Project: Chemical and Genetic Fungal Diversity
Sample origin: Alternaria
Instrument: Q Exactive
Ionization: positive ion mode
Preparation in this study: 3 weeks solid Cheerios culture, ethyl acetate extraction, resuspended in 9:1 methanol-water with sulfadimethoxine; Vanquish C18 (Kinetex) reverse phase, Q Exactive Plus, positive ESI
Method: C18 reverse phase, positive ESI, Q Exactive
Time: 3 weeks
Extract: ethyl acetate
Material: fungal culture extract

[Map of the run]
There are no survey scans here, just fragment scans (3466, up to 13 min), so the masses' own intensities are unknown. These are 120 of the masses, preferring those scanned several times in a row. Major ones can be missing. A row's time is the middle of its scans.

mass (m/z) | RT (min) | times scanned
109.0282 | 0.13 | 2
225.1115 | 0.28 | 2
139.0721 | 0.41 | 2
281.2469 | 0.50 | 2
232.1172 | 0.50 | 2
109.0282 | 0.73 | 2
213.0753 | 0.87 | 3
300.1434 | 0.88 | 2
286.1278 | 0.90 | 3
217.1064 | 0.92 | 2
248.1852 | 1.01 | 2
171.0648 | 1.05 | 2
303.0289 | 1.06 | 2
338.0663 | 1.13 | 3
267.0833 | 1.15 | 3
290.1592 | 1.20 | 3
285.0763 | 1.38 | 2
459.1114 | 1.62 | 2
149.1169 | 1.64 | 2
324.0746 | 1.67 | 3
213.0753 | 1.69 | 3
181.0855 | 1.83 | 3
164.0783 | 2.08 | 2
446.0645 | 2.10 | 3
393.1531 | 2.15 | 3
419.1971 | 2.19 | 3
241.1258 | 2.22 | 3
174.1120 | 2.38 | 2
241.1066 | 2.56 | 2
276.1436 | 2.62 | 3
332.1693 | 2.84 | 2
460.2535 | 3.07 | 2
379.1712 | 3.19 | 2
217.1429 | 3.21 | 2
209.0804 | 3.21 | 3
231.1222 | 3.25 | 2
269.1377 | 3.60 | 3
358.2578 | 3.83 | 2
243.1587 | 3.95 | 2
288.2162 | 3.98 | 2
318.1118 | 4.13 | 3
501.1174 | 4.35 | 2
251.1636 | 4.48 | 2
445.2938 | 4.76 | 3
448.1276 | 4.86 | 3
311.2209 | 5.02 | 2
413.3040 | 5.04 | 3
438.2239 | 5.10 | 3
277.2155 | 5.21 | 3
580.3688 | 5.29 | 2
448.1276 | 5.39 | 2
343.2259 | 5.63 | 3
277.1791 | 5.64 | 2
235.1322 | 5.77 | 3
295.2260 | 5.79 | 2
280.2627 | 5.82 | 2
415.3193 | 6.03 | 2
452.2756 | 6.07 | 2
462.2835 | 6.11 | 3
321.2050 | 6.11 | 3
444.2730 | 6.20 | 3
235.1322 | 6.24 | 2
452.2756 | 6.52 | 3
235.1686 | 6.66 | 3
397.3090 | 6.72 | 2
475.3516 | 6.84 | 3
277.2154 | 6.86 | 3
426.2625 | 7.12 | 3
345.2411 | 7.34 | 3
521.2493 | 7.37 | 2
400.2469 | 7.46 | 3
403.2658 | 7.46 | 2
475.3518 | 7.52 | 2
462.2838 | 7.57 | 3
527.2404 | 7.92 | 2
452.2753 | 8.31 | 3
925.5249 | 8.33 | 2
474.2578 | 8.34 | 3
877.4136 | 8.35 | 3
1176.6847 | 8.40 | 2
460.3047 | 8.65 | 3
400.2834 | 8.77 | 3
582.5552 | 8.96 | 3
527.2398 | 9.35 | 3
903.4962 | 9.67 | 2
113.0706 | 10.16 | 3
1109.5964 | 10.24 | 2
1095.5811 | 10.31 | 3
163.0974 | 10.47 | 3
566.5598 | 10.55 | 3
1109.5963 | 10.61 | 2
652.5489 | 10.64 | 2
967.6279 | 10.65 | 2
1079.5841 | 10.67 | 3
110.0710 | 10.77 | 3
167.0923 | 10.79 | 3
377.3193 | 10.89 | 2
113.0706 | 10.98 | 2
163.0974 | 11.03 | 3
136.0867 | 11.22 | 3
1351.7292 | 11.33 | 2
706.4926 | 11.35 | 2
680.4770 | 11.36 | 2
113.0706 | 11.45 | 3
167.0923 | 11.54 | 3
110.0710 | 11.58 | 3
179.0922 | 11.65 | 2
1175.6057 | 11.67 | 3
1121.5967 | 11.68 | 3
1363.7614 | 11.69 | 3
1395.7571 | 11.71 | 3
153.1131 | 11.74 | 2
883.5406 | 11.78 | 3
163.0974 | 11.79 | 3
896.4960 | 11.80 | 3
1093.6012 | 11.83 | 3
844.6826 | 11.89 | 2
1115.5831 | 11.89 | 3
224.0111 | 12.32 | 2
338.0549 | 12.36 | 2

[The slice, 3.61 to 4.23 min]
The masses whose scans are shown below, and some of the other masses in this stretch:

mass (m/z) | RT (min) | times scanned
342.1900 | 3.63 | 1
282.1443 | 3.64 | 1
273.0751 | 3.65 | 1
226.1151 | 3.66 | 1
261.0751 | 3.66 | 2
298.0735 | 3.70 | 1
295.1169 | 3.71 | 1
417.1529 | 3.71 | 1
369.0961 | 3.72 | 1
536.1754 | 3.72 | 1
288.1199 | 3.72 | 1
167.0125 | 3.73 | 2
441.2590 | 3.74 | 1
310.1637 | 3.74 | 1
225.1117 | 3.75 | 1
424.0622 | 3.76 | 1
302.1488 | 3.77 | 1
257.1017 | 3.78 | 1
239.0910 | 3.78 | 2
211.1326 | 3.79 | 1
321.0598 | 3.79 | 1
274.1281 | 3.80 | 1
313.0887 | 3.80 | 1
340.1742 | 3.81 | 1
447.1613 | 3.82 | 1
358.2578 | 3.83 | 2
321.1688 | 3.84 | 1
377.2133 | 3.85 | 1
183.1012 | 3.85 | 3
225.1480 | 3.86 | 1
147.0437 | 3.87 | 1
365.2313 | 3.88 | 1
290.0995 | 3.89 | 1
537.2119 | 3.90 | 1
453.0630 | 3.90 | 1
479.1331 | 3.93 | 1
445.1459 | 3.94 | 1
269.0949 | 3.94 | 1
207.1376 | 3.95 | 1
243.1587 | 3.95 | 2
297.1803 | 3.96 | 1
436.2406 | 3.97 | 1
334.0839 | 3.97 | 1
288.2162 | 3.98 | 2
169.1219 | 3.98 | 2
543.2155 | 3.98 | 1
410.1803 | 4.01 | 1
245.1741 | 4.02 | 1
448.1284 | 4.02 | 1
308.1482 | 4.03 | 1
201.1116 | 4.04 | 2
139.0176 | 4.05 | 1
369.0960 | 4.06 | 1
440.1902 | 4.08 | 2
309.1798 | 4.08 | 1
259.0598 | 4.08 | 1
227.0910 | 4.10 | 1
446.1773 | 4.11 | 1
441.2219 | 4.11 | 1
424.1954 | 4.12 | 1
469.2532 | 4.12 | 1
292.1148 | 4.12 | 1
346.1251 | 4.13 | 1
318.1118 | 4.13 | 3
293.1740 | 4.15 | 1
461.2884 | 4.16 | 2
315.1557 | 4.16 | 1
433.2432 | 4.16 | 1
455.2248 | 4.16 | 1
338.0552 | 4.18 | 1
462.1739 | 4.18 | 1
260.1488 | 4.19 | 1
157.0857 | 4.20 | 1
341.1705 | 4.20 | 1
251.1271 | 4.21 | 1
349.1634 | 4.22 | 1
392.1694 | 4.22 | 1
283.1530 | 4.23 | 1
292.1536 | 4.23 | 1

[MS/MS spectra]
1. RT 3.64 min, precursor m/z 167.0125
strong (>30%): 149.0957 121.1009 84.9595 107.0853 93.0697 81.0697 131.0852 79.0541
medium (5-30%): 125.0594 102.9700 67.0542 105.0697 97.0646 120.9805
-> Likely inorganic or metal-containing ion. A better scan would help confirm this.

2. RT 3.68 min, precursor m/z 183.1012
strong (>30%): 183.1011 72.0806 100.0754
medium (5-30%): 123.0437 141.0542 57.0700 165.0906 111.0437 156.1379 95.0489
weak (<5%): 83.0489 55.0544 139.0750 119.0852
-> Ion formula C10H15O3+; adduct and structure open.

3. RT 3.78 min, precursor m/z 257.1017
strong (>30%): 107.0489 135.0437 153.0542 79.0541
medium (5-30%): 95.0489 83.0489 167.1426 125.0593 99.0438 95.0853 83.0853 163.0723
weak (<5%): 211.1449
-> Tentative composition C12H17O6+. Another ion of the same compound would help confirm this.
Assigned peaks:
m/z 79.0541 C6H7+ (C6H10O6 lost)
m/z 83.0489 C5H7O+ (C7H10O5 lost)
m/z 83.0853 C6H11+ (C6H6O6 lost)
m/z 95.0489 C6H7O+ (C6H10O5 lost)
m/z 95.0853 C7H11+ (C5H6O6 lost)
m/z 99.0438 C5H7O2+ (C7H10O4 lost)
m/z 107.0489 C7H7O+ (C5H10O5 lost)
m/z 125.0593 C7H9O2+ (C5H8O4 lost)
m/z 135.0437 C8H7O2+ (C4H10O4 lost)
m/z 153.0542 C8H9O3+ (C4H8O3 lost)

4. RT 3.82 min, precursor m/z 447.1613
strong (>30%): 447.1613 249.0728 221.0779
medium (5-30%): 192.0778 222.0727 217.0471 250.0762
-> Likely formula C21H28O9 ([M+Na]+, ion C21H28NaO9+). Class: Prenol lipids.
Assigned peaks:
m/z 192.0778 C11H12O3+•
m/z 217.0471 C10H10NaO4+
m/z 221.0779 C10H14NaO4+
m/z 249.0728 C11H14NaO5+ (C10H14O4 lost)
m/z 447.1613 precursor

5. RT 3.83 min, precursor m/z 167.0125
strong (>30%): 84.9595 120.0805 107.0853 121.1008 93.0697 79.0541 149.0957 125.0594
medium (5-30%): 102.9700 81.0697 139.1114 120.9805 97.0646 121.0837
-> Likely inorganic or metal-containing ion. A better scan would help confirm this.

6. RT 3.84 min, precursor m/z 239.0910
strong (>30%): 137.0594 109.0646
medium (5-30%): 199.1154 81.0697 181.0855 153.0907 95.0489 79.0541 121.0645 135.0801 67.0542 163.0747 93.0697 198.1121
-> Tentative composition C12H15O5+.
Assigned peaks:
m/z 67.0542 C5H7+ (C7H8O5 lost)
m/z 79.0541 C6H7+ (C6H8O5 lost)
m/z 81.0697 C6H9+ (C6H6O5 lost)
m/z 93.0697 C7H9+ (C5H6O5 lost)
m/z 95.0489 C6H7O+ (C6H8O4 lost)
m/z 109.0646 C7H9O+ (C5H6O4 lost)
m/z 121.0645 C8H9O+ (C4H6O4 lost)
m/z 135.0801 C9H11O+ (C3H4O4 lost)
m/z 137.0594 C8H9O2+ (C4H6O3 lost)
m/z 153.0907 C9H13O2+ (C3H2O3 lost)
m/z 163.0747 C10H11O2+ (C2H4O3 lost)
m/z 181.0855 C10H13O3+ (C2H2O2 lost)

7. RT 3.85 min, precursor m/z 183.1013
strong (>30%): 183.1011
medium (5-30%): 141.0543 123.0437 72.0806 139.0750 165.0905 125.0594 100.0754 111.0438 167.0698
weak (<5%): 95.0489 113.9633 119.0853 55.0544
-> Likely formula C10H14O3 ([M+H]+, ion C10H15O3+).
Assigned peaks:
m/z 55.0544 C4H7+ (C6H8O3 lost)
m/z 95.0489 C6H7O+ (C4H8O2 lost)
m/z 111.0438 C6H7O2+ (C4H8O lost)
m/z 119.0853 C9H11+ (CH2O2 + H2O lost)
m/z 123.0437 C7H7O2+ (C3H8O lost)
m/z 125.0594 C7H9O2+ (C3H6O lost)
m/z 139.0750 C8H11O2+ (C2H4O lost)
m/z 141.0543 C7H9O3+ (C3H6 lost)
m/z 165.0905 C10H13O2+ (H2O lost)
m/z 167.0698 C9H11O3+ (CH4 lost)
m/z 183.1011 precursor

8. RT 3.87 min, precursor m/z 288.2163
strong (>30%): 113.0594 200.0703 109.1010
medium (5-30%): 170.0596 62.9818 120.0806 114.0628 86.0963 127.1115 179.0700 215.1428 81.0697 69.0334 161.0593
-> Likely formula C15H26O4 ([M+NH4]+, ion C15H30NO4+).
Assigned peaks:
m/z 69.0334 C4H5O+
m/z 81.0697 C6H9+
m/z 109.1010 C8H13+ (C7H17NO4 lost)
m/z 113.0594 C6H9O2+ (C9H21NO2 lost)
m/z 127.1115 C8H15O+ (C7H15NO3 lost)

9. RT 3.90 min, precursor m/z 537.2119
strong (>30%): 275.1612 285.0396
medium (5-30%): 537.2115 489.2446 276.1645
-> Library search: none. No formula scored well.

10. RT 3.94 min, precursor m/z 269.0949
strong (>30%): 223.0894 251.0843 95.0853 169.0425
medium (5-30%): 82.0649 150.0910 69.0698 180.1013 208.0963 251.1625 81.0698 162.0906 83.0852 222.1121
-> Likely formula C12H16N2O3S ([M+H]+, ion C12H17N2O3S+).
Assigned peaks:
m/z 69.0698 C5H9+
m/z 81.0698 C6H9+ (C6H8N2O3S lost)
m/z 82.0649 C5H8N+ (C7H9NO3S lost)
m/z 83.0852 C6H11+ (C6H6N2O3S lost)
m/z 95.0853 C7H11+ (C5H6N2O3S lost)
m/z 150.0910 C9H12NO+ (C3H5NO2S lost)
m/z 162.0906 C10H12NO+ (C2H5NO2S lost)
m/z 169.0425 C7H9N2OS+ (C5H8O2 lost)
m/z 180.1013 C10H14NO2+ (C2H3NOS lost)
m/z 208.0963 C11H14NO3+ (CH3NS lost)
m/z 222.1121 C12H16NO3+ (HNS lost)
m/z 223.0894 C11H15N2OS+ (CH2O2 lost)
m/z 251.0843 C12H15N2O2S+ (H2O lost)

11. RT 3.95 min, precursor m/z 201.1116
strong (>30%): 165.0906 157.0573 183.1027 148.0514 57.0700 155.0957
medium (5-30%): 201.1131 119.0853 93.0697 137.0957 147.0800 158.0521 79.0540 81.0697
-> Likely formula C10H16O4 ([M+H]+, ion C10H17O4+).
Assigned peaks:
m/z 57.0700 C4H9+ (C6H8O4 lost)
m/z 79.0540 C6H7+ (C4H10O4 lost)
m/z 81.0697 C6H9+ (C4H8O4 lost)
m/z 93.0697 C7H9+ (C3H8O4 lost)
m/z 119.0853 C9H11+
m/z 137.0957 C9H13O+ (CH2O2 + H2O lost)
m/z 147.0800 C10H11O+ (3 H2O lost)
m/z 165.0906 C10H13O2+ (2 H2O lost)
m/z 201.1131 precursor

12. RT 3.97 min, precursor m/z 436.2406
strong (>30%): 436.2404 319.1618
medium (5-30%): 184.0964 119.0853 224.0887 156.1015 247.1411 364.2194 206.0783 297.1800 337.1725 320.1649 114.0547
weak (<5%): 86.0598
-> Likely formula C20H35N3O6 ([M+Na]+, ion C20H35N3NaO6+).
Assigned peaks:
m/z 86.0598 C4H8NO+
m/z 114.0547 C5H8NO2+
m/z 119.0853 C9H11+
m/z 156.1015 C8H14NO2+
m/z 184.0964 C9H14NO3+
m/z 206.0783 C9H13NNaO3+
m/z 224.0887 C9H15NNaO4+
m/z 247.1411 C12H20N2NaO2+ (C8H15NO4 lost)
m/z 297.1800 C15H25N2O4+ (C5H10NNaO2 lost)
m/z 319.1618 C15H24N2NaO4+ (C5H11NO2 lost)
m/z 337.1725 C15H26N2NaO5+ (C5H9NO lost)
m/z 364.2194 C17H31N3NaO4+ (C3H4O2 lost)
m/z 436.2404 precursor

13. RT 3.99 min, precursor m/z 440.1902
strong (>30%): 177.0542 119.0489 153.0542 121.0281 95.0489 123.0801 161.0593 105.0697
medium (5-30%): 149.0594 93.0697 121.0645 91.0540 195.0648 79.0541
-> Likely formula C21H26O9 ([M+NH4]+, ion C21H30NO9+).
Assigned peaks:
m/z 79.0541 C6H7+
m/z 91.0540 C7H7+
m/z 93.0697 C7H9+
m/z 95.0489 C6H7O+
m/z 105.0697 C8H9+
m/z 119.0489 C8H7O+
m/z 121.0281 C7H5O2+
m/z 121.0645 C8H9O+
m/z 123.0801 C8H11O+
m/z 149.0594 C9H9O2+
m/z 153.0542 C8H9O3+
m/z 161.0593 C10H9O2+
m/z 177.0542 C10H9O3+
m/z 195.0648 C10H11O4+

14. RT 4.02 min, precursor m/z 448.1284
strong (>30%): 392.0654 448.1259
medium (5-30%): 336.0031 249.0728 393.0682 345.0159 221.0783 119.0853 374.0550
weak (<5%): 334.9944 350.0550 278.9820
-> Likely metal adduct ion.

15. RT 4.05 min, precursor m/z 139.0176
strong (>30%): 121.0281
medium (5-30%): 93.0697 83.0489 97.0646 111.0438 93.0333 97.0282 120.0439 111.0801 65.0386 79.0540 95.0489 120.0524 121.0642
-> Probably not a sample metabolite as such: calcium adduct ion, CaC4H7N2O+. A better scan would help confirm this.

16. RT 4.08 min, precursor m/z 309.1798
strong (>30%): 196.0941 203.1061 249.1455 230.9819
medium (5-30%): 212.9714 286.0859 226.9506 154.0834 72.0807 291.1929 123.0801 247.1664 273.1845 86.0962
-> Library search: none. No formula scored well. By mass alone: 123.0801 C8H11O+, 86.0962 C5H12N+, 72.0807 C4H10N+. Possible markers: 86.0962 (leucine or isoleucine immonium).

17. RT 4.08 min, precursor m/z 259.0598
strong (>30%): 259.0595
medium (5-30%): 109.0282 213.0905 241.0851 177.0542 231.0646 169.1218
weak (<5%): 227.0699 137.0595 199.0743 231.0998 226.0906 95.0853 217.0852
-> Ion formula C14H11O5+; adduct and structure open. A better scan would help confirm this.

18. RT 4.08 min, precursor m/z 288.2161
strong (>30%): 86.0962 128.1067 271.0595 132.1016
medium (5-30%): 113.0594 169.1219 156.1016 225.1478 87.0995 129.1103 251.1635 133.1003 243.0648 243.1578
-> Tentative composition C15H30NO4+.
Assigned peaks:
m/z 86.0962 C5H12N+
m/z 113.0594 C6H9O2+ (C9H21NO2 lost)
m/z 128.1067 C7H14NO+ (C8H16O3 lost)
m/z 132.1016 C6H14NO2+ (C9H16O2 lost)
m/z 133.1003 C10H13+
m/z 156.1016 C8H14NO2+ (C7H16O2 lost)
m/z 169.1219 C10H17O2+ (C5H13NO2 lost)
m/z 225.1478 C13H21O3+
m/z 243.1578 C13H23O4+ (C2H7N lost)

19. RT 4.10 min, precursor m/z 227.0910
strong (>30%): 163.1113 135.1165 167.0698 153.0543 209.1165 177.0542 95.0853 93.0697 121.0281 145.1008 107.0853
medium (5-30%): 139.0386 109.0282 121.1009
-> Likely formula C11H14O5 ([M+H]+, ion C11H15O5+).
Assigned peaks:
m/z 93.0697 C7H9+ (C4H6O5 lost)
m/z 95.0853 C7H11+ (C4H4O5 lost)
m/z 107.0853 C8H11+ (C3H4O5 lost)
m/z 109.0282 C6H5O2+ (C5H10O3 lost)
m/z 121.0281 C7H5O2+ (C4H10O3 lost)
m/z 121.1009 C9H13+ (C2H2O5 lost)
m/z 139.0386 C7H7O3+ (C4H8O2 lost)
m/z 153.0543 C8H9O3+ (C3H6O2 lost)
m/z 167.0698 C9H11O3+ (C2H4O2 lost)
m/z 177.0542 C10H9O3+

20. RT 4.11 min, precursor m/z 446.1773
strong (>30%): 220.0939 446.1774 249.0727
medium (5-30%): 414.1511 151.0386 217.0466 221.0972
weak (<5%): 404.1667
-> Likely formula C21H29NO8 ([M+Na]+, ion C21H29NNaO8+). Another ion of the same compound would help confirm this.
Assigned peaks:
m/z 151.0386 C8H7O3+
m/z 217.0466 C10H10NaO4+
m/z 220.0939 C10H15NNaO3+
m/z 249.0727 C11H14NaO5+ (C10H15NO3 lost)
m/z 404.1667 C19H27NNaO7+ (C2H2O lost)
m/z 414.1511 C20H25NNaO7+ (CH4O lost)
m/z 446.1774 precursor

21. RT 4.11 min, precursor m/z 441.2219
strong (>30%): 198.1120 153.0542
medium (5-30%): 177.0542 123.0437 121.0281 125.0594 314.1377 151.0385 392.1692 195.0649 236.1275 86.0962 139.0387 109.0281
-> Comes out with scan 20, and together they fit one molecule, C21H29NO8, as [M+Na]+ there and [M+NH4]+ here. Without that clue: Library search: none. Tentative formulas, best first: C21H33N2O8+, score 0.70. Under C21H33N2O8+: peaks explained: 392.1692 C20H26NO7+, 314.1377 C18H20NO4+, 236.1275 C13H18NO3+, 198.1120 C10H16NO3+, 195.0649 C10H11O4+, 177.0542 C10H9O3+, 153.0542 C8H9O3+, 151.0385 C8H7O3+, 139.0387 C7H7O3+, 125.0594 C7H9O2+, 123.0437 C7H7O2+, 121.0281 C7H5O2+, 109.0281 C6H5O2+, 86.0962 C5H12N+.

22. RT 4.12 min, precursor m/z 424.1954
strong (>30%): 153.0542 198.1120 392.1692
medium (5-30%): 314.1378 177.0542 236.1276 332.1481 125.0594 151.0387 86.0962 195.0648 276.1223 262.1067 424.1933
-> Comes out with scan 20, and together they fit one molecule, C21H29NO8, as [M+Na]+ there and [M+H]+ here. So this ion is probably C21H30NO8+.
Assigned peaks:
m/z 86.0962 C5H12N+
m/z 125.0594 C7H9O2+
m/z 151.0387 C8H7O3+
m/z 153.0542 C8H9O3+
m/z 177.0542 C10H9O3+
m/z 195.0648 C10H11O4+
m/z 198.1120 C10H16NO3+
m/z 236.1276 C13H18NO3+ (C8H12O5 lost)
m/z 262.1067 C14H16NO4+ (C7H14O4 lost)
m/z 276.1223 C15H18NO4+ (C6H12O4 lost)
m/z 314.1378 C18H20NO4+
m/z 332.1481 C18H22NO5+ (C3H8O3 lost)
m/z 392.1692 C20H26NO7+ (CH4O lost)
m/z 424.1933 precursor

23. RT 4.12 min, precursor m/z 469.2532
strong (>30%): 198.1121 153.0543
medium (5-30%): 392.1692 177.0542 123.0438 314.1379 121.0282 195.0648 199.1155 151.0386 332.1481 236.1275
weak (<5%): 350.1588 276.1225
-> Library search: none. No formula scored well. By mass alone: 153.0543 C8H9O3+, 123.0438 C7H7O2+.

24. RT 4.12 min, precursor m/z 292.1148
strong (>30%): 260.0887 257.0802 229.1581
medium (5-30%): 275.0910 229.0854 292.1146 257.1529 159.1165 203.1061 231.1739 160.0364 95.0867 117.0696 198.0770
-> Likely formula C13H19NO5 ([M+Na]+, ion C13H19NNaO5+).

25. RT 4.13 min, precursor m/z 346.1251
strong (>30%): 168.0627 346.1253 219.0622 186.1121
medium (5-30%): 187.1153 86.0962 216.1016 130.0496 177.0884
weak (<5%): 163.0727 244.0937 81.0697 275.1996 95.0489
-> Likely formula C16H21NO6 ([M+Na]+, ion C16H21NNaO6+).
Assigned peaks:
m/z 81.0697 C6H9+
m/z 86.0962 C5H12N+
m/z 95.0489 C6H7O+
m/z 130.0496 C5H8NO3+
m/z 163.0727 C8H12NaO2+ (C8H9NO4 lost)
m/z 168.0627 C6H11NNaO3+ (C10H10O3 lost)
m/z 177.0884 C9H14NaO2+ (C7H7NO4 lost)
m/z 186.1121 C9H16NO3+ (C7H5NaO3 lost)
m/z 216.1016 C13H14NO2+ (C3H7NaO4 lost)
m/z 219.0622 C10H12NaO4+ (C6H9NO2 lost)
m/z 244.0937 C12H15NNaO3+ (C4H6O3 lost)
m/z 346.1253 precursor

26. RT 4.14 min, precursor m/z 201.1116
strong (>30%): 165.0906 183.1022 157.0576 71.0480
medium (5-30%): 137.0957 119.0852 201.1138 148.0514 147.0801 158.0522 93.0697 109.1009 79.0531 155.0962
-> Likely formula C10H16O4 ([M+H]+, ion C10H17O4+).
Assigned peaks:
m/z 71.0480 C4H7O+ (C6H10O3 lost)
m/z 79.0531 C6H7+ (C4H10O4 lost)
m/z 93.0697 C7H9+ (C3H8O4 lost)
m/z 109.1009 C8H13+ (C2H4O4 lost)
m/z 119.0852 C9H11+
m/z 137.0957 C9H13O+ (CH2O2 + H2O lost)
m/z 147.0801 C10H11O+ (3 H2O lost)
m/z 165.0906 C10H13O2+ (2 H2O lost)
m/z 201.1138 precursor

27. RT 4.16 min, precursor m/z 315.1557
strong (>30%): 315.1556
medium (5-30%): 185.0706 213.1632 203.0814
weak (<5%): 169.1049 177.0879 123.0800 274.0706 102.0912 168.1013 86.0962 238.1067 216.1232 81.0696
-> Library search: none. No formula scored well. By mass alone: 123.0800 C8H11O+, 102.0912 C5H12NO+, 86.0962 C5H12N+, 81.0696 C6H9+. Possible markers: 86.0962 (leucine or isoleucine immonium).

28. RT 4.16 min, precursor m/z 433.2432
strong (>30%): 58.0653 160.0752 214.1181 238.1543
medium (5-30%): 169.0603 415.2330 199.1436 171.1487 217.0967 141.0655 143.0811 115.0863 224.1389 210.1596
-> Tentatively CC(C)CC1NC(=O)C(C)N(C)C(=O)CNC(=O)C(C(O)c2ccccc2)N(C)C1=O or a related isomer (C22H32N4O5, [M+H]+).
Assigned peaks:
m/z 58.0653 C3H8N+
m/z 115.0863 C5H11N2O+
m/z 141.0655 C6H9N2O2+
m/z 143.0811 C6H11N2O2+
m/z 160.0752 C10H10NO+
m/z 169.0603 C7H9N2O3+
m/z 171.1487 C9H19N2O+
m/z 199.1436 C10H19N2O2+
m/z 210.1596 C11H20N3O+
m/z 214.1181 C9H16N3O3+
m/z 217.0967 C12H13N2O2+
m/z 224.1389 C11H18N3O2+
m/z 238.1543 C12H20N3O2+ (C10H13NO3 lost)
m/z 415.2330 C22H31N4O4+ (H2O lost)

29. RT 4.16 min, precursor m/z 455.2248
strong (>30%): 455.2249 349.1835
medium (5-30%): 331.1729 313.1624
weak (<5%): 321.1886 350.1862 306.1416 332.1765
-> Elutes with scan 28, and the two masses fit one molecule, C22H32N4O5, as [M+H]+ there and [M+Na]+ here. Tentatively CC(C)CC1NC(=O)C(C)N(C)C(=O)CNC(=O)C(C(O)c2ccccc2)N(C)C1=O or a related isomer (C22H32N4O5, [M+Na]+).
Assigned peaks:
m/z 306.1416 C13H21N3NaO4+ (C9H11NO lost)
m/z 313.1624 C15H22N4NaO2+ (C7H10O3 lost)
m/z 321.1886 C14H26N4NaO3+ (C8H6O2 lost)
m/z 331.1729 C15H24N4NaO3+ (C7H8O2 lost)
m/z 349.1835 C15H26N4NaO4+ (C7H6O lost)
m/z 455.2249 precursor

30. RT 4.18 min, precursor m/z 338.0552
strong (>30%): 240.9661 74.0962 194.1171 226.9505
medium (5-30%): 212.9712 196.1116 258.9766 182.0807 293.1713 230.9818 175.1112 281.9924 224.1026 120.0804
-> Likely inorganic or metal-containing ion. A better scan would help confirm this.

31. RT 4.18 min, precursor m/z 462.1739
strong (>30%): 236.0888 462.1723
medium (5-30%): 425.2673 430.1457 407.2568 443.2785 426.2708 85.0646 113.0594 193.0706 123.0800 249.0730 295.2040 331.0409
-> Tentative composition C21H29NNaO9+. Another ion of the same compound would help confirm this.
Assigned peaks:
m/z 85.0646 C5H9O+
m/z 113.0594 C6H9O2+
m/z 123.0800 C8H11O+
m/z 193.0706 C7H13O6+
m/z 236.0888 C10H15NNaO4+
m/z 249.0730 C11H14NaO5+
m/z 331.0409 C14H12NaO8+ (C7H17NO lost)
m/z 430.1457 C20H25NNaO8+ (CH4O lost)
m/z 462.1723 precursor

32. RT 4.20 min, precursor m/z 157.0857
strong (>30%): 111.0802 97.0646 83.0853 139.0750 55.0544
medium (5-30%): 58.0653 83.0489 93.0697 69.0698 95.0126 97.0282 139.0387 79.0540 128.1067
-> Likely formula C8H12O3 ([M+H]+, ion C8H13O3+).
Candidates for C8H12O3 [M+H]+, with the chance of each:
6-(2-oxopropyl)oxan-2-one, CC(=O)CC1CCCC(=O)O1: 7%
5-butanoyloxolan-2-one, CCCC(=O)C1CCC(=O)O1: 7%
3-(3-oxobutyl)oxolan-2-one, CC(=O)CCC1CCOC1=O: 4%
none of these: 82%
Assigned peaks:
m/z 55.0544 C4H7+ (C4H6O3 lost)
m/z 69.0698 C5H9+ (C3H4O3 lost)
m/z 79.0540 C6H7+ (C2H6O3 lost)
m/z 83.0489 C5H7O+ (C3H6O2 lost)
m/z 83.0853 C6H11+ (C2H2O3 lost)
m/z 93.0697 C7H9+ (CH2O2 + H2O lost)
m/z 95.0126 C5H3O2+
m/z 97.0282 C5H5O2+ (C3H8O lost)
m/z 97.0646 C6H9O+ (C2H4O2 lost)
m/z 111.0802 C7H11O+ (CH2O2 lost)
m/z 139.0750 C8H11O2+ (H2O lost)

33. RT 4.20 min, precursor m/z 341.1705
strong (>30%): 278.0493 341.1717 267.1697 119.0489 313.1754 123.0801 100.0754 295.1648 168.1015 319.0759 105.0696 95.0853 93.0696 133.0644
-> Elutes with scan 25, and the two masses fit one molecule, C16H21NO6, as [M+Na]+ there and [M+NH4]+ here. So this ion is probably C16H25N2O6+.
Assigned peaks:
m/z 93.0696 C7H9+
m/z 95.0853 C7H11+
m/z 100.0754 C5H10NO+
m/z 105.0696 C8H9+
m/z 119.0489 C8H7O+
m/z 123.0801 C8H11O+
m/z 133.0644 C9H9O+
m/z 168.1015 C9H14NO2+ (C7H11NO4 lost)
m/z 267.1697 C14H23N2O3+ (C2H2O3 lost)
m/z 295.1648 C15H23N2O4+ (CH2O2 lost)
m/z 313.1754 C15H25N2O5+ (CO lost)
m/z 341.1717 precursor

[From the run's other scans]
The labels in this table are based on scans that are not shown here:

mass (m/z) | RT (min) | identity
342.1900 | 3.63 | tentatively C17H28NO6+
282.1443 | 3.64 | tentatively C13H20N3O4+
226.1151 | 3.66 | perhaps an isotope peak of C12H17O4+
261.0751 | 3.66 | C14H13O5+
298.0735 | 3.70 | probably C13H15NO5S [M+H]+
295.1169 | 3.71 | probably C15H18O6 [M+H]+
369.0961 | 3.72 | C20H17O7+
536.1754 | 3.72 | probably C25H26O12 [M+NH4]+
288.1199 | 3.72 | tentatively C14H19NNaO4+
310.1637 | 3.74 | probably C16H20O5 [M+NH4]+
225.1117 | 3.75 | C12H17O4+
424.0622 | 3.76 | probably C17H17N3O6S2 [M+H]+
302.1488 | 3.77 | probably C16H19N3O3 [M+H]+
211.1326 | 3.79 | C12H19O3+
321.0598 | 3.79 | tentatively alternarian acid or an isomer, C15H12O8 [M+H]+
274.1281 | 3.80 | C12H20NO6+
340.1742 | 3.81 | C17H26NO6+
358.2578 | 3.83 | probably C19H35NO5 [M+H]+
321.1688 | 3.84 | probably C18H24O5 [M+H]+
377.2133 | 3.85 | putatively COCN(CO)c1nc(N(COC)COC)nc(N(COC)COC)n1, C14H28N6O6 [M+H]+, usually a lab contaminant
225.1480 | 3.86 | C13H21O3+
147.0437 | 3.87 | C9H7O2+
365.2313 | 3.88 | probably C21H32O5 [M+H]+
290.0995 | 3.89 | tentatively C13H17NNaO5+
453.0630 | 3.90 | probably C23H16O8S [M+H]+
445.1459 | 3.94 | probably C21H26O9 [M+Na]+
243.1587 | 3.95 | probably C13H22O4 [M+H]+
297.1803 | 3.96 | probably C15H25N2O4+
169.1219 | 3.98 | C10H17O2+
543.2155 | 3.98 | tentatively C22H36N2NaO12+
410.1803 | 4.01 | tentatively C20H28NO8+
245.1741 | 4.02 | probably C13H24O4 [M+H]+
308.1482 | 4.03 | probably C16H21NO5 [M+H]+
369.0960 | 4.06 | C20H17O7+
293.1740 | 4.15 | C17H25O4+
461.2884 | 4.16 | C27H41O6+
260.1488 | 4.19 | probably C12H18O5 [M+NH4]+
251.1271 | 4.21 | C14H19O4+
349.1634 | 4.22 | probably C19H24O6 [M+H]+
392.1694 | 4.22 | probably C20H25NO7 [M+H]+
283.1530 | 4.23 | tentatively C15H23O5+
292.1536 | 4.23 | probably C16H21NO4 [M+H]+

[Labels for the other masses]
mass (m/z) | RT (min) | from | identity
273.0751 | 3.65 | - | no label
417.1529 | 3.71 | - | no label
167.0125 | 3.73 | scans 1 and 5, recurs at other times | probably an inorganic or metal-containing ion (perhaps background, or a peak's tail)
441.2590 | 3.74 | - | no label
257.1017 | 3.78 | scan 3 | tentatively C12H17O6+
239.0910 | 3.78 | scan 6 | tentatively C12H15O5+
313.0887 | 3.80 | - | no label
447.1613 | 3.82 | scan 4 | probably C21H28O9 [M+Na]+
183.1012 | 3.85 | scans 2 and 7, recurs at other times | probably C10H14O3 [M+H]+ (perhaps background, or a peak's tail)
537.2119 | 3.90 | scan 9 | no label
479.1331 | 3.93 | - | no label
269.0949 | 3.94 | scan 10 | probably C12H16N2O3S [M+H]+
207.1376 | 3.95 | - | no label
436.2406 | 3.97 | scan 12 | probably C20H35N3O6 [M+Na]+
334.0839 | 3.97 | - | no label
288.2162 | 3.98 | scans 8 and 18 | probably C15H26O4 [M+NH4]+
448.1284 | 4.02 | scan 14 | probably a metal adduct ion
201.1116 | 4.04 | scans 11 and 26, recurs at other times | probably C10H16O4 [M+H]+ (perhaps background, or a peak's tail)
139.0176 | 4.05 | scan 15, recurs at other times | probably a calcium adduct ion (perhaps background, or a peak's tail)
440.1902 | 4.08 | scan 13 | probably C21H26O9 [M+NH4]+
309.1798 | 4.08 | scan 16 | no label
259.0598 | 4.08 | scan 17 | probably C14H11O5+
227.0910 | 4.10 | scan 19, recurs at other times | probably C11H14O5 [M+H]+ (perhaps background, or a peak's tail)
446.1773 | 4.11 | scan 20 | probably C21H29NO8 [M+Na]+
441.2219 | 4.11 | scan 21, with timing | probably [M+NH4]+ of the molecule that gives 446.1773 (C21H29NO8)
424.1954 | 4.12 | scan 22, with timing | probably [M+H]+ of the molecule that gives 446.1773 (C21H29NO8)
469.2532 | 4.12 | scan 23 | no label
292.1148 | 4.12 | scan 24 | probably C13H19NO5 [M+Na]+
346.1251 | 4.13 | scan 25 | probably C16H21NO6 [M+Na]+
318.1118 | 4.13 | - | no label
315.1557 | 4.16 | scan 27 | no label
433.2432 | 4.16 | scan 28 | tentatively CC(C)CC1NC(=O)C(C)N(C)C(=O)CNC(=O)C(C(O)c2ccccc2)N(C)C1=O or an isomer, C22H32N4O5 [M+H]+
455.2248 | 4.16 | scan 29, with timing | probably [M+Na]+ of the molecule that gives 433.2432 (C22H32N4O5)
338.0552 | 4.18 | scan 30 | probably an inorganic or metal-containing ion
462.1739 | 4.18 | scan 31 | tentatively C21H29NNaO9+
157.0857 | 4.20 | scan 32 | probably C8H12O3 [M+H]+
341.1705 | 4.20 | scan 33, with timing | probably [M+NH4]+ of the molecule that gives 346.1251 (C16H21NO6)

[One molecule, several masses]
- At 4.11 min, 3 masses probably come from one molecule, C21H29NO8: 446.1773 [M+Na]+, 424.1954 [M+H]+ and 441.2219 [M+NH4]+.
- At 4.13 min, 2 masses probably come from one molecule, C16H21NO6: 346.1251 [M+Na]+ and 341.1705 [M+NH4]+.
- At 4.16 min, 2 masses probably come from one molecule, tentatively CC(C)CC1NC(=O)C(C)N(C)C(=O)CNC(=O)C(C(O)c2ccccc2)N(C)C1=O or an isomer (C22H32N4O5): 433.2432 [M+H]+ and 455.2248 [M+Na]+.